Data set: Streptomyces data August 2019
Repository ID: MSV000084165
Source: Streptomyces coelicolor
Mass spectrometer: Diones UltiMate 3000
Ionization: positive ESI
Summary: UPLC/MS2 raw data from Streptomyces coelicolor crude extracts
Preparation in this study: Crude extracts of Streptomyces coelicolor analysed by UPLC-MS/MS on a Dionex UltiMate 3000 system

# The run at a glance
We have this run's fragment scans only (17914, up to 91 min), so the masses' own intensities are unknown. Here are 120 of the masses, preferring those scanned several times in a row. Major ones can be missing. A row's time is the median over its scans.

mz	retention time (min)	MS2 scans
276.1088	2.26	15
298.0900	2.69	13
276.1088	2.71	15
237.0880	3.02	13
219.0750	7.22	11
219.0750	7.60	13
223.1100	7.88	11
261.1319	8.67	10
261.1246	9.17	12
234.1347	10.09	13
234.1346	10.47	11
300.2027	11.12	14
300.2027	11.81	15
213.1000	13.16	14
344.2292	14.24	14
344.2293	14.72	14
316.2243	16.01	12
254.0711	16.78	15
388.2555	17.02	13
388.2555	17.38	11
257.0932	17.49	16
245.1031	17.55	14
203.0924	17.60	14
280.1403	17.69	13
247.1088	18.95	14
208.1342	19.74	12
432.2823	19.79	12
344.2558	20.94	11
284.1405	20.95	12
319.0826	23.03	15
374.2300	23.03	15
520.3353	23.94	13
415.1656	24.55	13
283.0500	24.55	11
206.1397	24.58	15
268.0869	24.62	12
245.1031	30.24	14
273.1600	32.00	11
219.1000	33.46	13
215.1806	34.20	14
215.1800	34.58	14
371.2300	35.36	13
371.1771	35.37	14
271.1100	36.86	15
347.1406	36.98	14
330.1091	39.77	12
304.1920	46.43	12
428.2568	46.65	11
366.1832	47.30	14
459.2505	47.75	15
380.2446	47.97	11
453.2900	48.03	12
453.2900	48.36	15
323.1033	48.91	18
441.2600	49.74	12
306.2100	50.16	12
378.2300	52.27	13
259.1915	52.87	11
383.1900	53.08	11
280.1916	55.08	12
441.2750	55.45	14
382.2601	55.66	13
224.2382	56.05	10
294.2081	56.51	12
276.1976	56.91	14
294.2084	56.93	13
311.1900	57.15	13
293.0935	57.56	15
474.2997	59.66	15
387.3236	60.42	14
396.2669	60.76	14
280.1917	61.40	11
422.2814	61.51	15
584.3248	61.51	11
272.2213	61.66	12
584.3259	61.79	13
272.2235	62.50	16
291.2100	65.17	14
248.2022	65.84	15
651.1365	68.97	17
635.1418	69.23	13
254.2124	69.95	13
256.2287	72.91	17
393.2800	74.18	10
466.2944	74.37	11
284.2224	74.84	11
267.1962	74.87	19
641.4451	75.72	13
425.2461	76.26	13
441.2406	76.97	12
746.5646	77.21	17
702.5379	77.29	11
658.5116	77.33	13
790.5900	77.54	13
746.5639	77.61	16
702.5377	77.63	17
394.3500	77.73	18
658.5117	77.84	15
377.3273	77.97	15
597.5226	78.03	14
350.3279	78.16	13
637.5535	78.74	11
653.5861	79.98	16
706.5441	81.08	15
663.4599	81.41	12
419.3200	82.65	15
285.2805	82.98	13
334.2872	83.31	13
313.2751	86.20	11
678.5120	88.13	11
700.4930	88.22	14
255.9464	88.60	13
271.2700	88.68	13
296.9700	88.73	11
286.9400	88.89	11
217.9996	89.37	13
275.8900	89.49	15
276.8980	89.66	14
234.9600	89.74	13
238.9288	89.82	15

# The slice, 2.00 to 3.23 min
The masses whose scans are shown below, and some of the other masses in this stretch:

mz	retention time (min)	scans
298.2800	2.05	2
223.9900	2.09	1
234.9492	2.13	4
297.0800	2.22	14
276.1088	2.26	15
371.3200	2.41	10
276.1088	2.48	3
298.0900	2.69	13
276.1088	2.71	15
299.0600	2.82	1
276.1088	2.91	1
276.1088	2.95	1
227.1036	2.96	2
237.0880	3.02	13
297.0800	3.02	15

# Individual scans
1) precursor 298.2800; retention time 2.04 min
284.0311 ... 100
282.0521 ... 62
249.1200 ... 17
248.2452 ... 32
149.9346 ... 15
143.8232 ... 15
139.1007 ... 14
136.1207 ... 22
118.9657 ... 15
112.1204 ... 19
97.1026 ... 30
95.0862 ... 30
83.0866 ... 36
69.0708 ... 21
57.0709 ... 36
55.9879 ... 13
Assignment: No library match. No formula scored well. Low-mass fragments fit 95.0862 C7H11+, 69.0708 C5H9+.

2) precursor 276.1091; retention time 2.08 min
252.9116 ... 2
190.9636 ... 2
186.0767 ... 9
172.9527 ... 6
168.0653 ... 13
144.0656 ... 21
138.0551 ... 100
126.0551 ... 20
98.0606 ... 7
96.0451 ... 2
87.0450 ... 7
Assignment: Likely N-Acetylmuramic Acid, CC(=O)NC1C(O)OC(CO)C(O)C1OC(C)C(=O)O (C11H19NO8, [M+H-H2O]+). Likely class: Organooxygen compounds.
Annotated peaks:
186.0767 = C8H12NO4+
144.0656 = C6H10NO3+
138.0551 = C7H8NO2+
126.0551 = C6H8NO2+
98.0606 = C5H8NO+
87.0450 = C4H7O2+
Structure candidates, most likely first:
N-Acetylmuramic Acid, CC(=O)NC1C(O)OC(CO)C(O)C1OC(C)C(=O)O as [M+H-H2O]+, p=76%
CC(O)=NC1C2OCC(O2)C(O)C1OC(C)C(=O)O as [M+H]+, p=13%
other, p=11%

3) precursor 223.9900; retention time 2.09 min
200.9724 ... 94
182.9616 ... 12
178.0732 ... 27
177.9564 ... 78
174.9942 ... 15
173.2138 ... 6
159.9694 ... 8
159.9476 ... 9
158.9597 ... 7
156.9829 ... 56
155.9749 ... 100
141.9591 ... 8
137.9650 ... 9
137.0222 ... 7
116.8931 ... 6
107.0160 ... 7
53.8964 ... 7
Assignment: Reads as inorganic or metal-containing ion.

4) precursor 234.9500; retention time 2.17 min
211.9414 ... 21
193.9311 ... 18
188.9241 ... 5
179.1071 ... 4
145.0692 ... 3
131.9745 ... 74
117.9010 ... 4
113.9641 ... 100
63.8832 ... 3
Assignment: Reads as inorganic or metal-containing ion.

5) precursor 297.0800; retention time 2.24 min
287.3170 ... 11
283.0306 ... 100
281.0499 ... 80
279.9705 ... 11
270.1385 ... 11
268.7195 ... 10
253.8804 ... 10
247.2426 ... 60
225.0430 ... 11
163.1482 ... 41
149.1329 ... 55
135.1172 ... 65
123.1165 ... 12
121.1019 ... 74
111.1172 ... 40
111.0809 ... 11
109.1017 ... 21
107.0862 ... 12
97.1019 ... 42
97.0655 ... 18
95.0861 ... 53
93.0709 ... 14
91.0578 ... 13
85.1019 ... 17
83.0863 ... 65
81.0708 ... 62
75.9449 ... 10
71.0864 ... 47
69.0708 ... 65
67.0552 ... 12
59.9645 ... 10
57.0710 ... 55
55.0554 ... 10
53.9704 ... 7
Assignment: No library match. No formula scored well. Low-mass fragments fit 135.1172 C10H15+, 121.1019 C9H13+, 111.1172 C8H15+, 111.0809 C7H11O+, 109.1017 C8H13+, 107.0862 C8H11+, 97.1019 C7H13+, 97.0655 C6H9O+, 95.0861 C7H11+, 93.0709 C7H9+, 85.1019 C6H13+, 83.0863 C6H11+, 81.0708 C6H9+, 71.0864 C5H11+, 69.0708 C5H9+, 67.0552 C5H7+.

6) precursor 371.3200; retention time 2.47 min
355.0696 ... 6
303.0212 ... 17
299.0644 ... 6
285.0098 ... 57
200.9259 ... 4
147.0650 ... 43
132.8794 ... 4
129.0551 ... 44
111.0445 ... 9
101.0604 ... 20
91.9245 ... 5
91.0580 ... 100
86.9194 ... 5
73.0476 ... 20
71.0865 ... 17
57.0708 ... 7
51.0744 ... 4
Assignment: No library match. No formula scored well. Low-mass fragments fit 129.0551 C6H9O3+, 111.0445 C6H7O2+, 101.0604 C5H9O2+, 71.0865 C5H11+, 57.0708 C4H9+.

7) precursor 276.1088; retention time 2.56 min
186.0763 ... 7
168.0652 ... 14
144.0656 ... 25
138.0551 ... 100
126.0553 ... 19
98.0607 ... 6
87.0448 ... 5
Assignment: Likely N-Acetylmuramic Acid, CC(=O)NC1C(O)OC(CO)C(O)C1OC(C)C(=O)O (C11H19NO8, [M+H-H2O]+).
Annotated peaks:
186.0763 = C8H12NO4+
144.0656 = C6H10NO3+
138.0551 = C7H8NO2+
126.0553 = C6H8NO2+
98.0607 = C5H8NO+
87.0448 = C4H7O2+
Structure candidates, most likely first:
N-Acetylmuramic Acid, CC(=O)NC1C(O)OC(CO)C(O)C1OC(C)C(=O)O as [M+H-H2O]+, p=77%
CC(O)=NC1C2OCC(O2)C(O)C1OC(C)C(=O)O as [M+H]+, p=13%
other, p=10%

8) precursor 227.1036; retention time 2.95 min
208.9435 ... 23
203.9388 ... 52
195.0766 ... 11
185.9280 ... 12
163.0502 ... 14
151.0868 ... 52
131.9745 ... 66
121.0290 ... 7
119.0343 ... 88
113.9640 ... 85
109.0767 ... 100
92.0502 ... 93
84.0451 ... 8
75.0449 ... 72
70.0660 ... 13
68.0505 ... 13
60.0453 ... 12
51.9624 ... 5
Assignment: Ion formula probably C10H15N2O4+.
Annotated peaks:
195.0766 = C9H11N2O3+
163.0502 = C8H7N2O2+
151.0868 = C8H11N2O+
121.0290 = C7H5O2+
119.0343 = C4H7O4+
109.0767 = C6H9N2+
92.0502 = C6H6N+
84.0451 = C4H6NO+
75.0449 = C3H7O2+
70.0660 = C4H8N+
68.0505 = C4H6N+
60.0453 = C2H6NO+

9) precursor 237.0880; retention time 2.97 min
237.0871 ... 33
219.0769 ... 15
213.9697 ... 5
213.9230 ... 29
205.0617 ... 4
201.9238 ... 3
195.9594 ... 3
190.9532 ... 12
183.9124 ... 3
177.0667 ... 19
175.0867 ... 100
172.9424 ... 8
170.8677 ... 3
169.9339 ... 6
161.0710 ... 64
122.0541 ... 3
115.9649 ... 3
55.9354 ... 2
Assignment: C11H13N2O4+; most likely C11H12N2O4 as [M+H]+. No structure assigned. This scan alone may not settle the call.
Annotated peaks:
237.0871 = C11H13N2O4+ precursor
219.0769 = C11H11N2O3+
177.0667 = C9H9N2O2+
175.0867 = C10H11N2O+
161.0710 = C9H9N2O+

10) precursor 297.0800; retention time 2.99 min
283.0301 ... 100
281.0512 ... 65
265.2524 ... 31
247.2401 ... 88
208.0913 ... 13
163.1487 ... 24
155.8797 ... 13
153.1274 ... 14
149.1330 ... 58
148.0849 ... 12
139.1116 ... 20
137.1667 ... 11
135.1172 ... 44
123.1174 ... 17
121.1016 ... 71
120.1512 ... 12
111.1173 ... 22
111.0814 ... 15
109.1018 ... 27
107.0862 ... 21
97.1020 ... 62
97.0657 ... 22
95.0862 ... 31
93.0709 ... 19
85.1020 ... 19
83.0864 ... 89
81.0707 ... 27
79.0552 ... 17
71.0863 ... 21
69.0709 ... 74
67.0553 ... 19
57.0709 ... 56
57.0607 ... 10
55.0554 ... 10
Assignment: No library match. No formula scored well. Low-mass fragments fit 135.1172 C10H15+, 123.1174 C9H15+, 121.1016 C9H13+, 111.1173 C8H15+, 111.0814 C7H11O+, 109.1018 C8H13+, 107.0862 C8H11+, 97.1020 C7H13+, 97.0657 C6H9O+, 95.0862 C7H11+, 93.0709 C7H9+, 85.1020 C6H13+, 83.0864 C6H11+, 81.0707 C6H9+, 79.0552 C6H7+, 71.0863 C5H11+.

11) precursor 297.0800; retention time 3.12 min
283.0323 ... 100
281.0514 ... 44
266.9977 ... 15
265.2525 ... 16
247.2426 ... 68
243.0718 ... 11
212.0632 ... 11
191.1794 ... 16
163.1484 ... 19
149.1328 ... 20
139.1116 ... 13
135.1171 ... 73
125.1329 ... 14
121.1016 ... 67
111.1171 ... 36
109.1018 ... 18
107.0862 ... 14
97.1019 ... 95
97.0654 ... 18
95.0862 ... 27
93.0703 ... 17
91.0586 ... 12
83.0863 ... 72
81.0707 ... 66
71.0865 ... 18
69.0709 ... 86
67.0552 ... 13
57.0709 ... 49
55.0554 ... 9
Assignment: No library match. No formula scored well. Low-mass fragments fit 135.1171 C10H15+, 121.1016 C9H13+, 111.1171 C8H15+, 109.1018 C8H13+, 107.0862 C8H11+, 97.1019 C7H13+, 97.0654 C6H9O+, 95.0862 C7H11+, 93.0703 C7H9+, 83.0863 C6H11+, 81.0707 C6H9+, 71.0865 C5H11+.

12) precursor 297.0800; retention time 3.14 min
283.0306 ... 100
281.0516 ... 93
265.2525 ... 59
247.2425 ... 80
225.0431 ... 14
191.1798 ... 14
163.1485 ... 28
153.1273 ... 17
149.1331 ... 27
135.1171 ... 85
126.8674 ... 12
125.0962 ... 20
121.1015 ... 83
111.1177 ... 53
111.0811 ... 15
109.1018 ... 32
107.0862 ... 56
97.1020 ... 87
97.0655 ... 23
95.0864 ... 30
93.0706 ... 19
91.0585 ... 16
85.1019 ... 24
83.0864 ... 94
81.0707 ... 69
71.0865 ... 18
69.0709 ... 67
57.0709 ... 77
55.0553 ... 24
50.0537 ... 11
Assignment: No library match. No formula scored well. Low-mass fragments fit 135.1171 C10H15+, 121.1015 C9H13+, 111.1177 C8H15+, 111.0811 C7H11O+, 109.1018 C8H13+, 107.0862 C8H11+, 97.1020 C7H13+, 97.0655 C6H9O+, 95.0864 C7H11+, 93.0706 C7H9+, 85.1019 C6H13+, 83.0864 C6H11+, 81.0707 C6H9+, 71.0865 C5H11+.

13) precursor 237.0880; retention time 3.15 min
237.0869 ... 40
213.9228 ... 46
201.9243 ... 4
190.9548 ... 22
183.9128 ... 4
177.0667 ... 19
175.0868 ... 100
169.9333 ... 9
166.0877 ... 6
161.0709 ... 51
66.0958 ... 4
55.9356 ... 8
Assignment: C11H13N2O4+; most likely C11H12N2O4 as [M+H]+. No structure assigned. This scan alone may not settle the call.
Annotated peaks:
237.0869 = C11H13N2O4+ precursor
177.0667 = C9H9N2O2+
175.0868 = C10H11N2O+
166.0877 = C9H12NO2+
161.0709 = C9H9N2O+

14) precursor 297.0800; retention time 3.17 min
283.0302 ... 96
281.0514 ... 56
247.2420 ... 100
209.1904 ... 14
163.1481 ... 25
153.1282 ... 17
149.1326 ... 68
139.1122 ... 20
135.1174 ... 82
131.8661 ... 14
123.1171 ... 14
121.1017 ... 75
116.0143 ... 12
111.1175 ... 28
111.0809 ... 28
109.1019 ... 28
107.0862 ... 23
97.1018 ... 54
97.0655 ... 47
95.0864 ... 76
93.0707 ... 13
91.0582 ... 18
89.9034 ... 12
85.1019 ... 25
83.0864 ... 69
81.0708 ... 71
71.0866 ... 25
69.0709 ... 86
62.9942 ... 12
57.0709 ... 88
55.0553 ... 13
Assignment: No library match. No formula scored well. Low-mass fragments fit 139.1122 C9H15O+, 135.1174 C10H15+, 123.1171 C9H15+, 121.1017 C9H13+, 111.1175 C8H15+, 111.0809 C7H11O+, 109.1019 C8H13+, 107.0862 C8H11+, 97.1018 C7H13+, 97.0655 C6H9O+, 95.0864 C7H11+, 93.0707 C7H9+, 85.1019 C6H13+, 83.0864 C6H11+, 81.0708 C6H9+.

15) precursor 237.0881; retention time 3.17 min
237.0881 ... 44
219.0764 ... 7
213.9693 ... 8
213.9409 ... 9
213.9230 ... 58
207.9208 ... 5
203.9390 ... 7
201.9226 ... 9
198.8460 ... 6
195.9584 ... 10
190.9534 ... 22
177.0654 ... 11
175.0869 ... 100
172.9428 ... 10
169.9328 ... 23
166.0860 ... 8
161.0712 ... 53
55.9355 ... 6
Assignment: C11H13N2O4+; most likely C11H12N2O4 as [M+H]+. No structure assigned. This scan alone may not settle the call.
Annotated peaks:
237.0881 = C11H13N2O4+ precursor
175.0869 = C10H11N2O+
161.0712 = C9H9N2O+

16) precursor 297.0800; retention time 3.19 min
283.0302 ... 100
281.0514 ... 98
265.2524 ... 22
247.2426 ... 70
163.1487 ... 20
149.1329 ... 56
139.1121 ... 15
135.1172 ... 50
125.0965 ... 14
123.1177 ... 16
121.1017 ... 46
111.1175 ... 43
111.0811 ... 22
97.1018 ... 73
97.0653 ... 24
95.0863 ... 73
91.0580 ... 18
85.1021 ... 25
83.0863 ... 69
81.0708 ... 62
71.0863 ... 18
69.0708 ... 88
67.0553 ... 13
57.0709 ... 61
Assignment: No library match. No formula scored well. Low-mass fragments fit 139.1121 C9H15O+, 135.1172 C10H15+, 125.0965 C8H13O+, 123.1177 C9H15+, 121.1017 C9H13+, 111.1175 C8H15+, 111.0811 C7H11O+, 97.1018 C7H13+, 97.0653 C6H9O+, 95.0863 C7H11+, 85.1021 C6H13+, 83.0863 C6H11+, 81.0708 C6H9+, 71.0863 C5H11+, 69.0708 C5H9+.

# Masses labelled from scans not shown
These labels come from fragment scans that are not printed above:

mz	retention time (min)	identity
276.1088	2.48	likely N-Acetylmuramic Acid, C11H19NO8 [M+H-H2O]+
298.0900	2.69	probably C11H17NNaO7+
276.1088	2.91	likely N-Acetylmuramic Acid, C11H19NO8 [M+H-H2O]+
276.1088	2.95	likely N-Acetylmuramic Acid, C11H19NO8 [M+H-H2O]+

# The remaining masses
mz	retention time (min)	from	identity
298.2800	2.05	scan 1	unlabelled
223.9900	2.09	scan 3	probably an inorganic or metal-containing ion
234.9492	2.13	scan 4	probably an inorganic or metal-containing ion
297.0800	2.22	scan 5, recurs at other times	unlabelled (perhaps background, or a peak's tail)
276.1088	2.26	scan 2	likely N-Acetylmuramic Acid, C11H19NO8 [M+H-H2O]+
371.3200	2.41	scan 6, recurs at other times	unlabelled (perhaps background, or a peak's tail)
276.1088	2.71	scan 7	likely N-Acetylmuramic Acid, C11H19NO8 [M+H-H2O]+
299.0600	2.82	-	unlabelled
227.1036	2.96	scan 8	tentatively C10H15N2O4+
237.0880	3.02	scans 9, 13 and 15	probably C11H12N2O4 [M+H]+
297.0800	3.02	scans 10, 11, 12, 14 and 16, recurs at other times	unlabelled (perhaps background, or a peak's tail)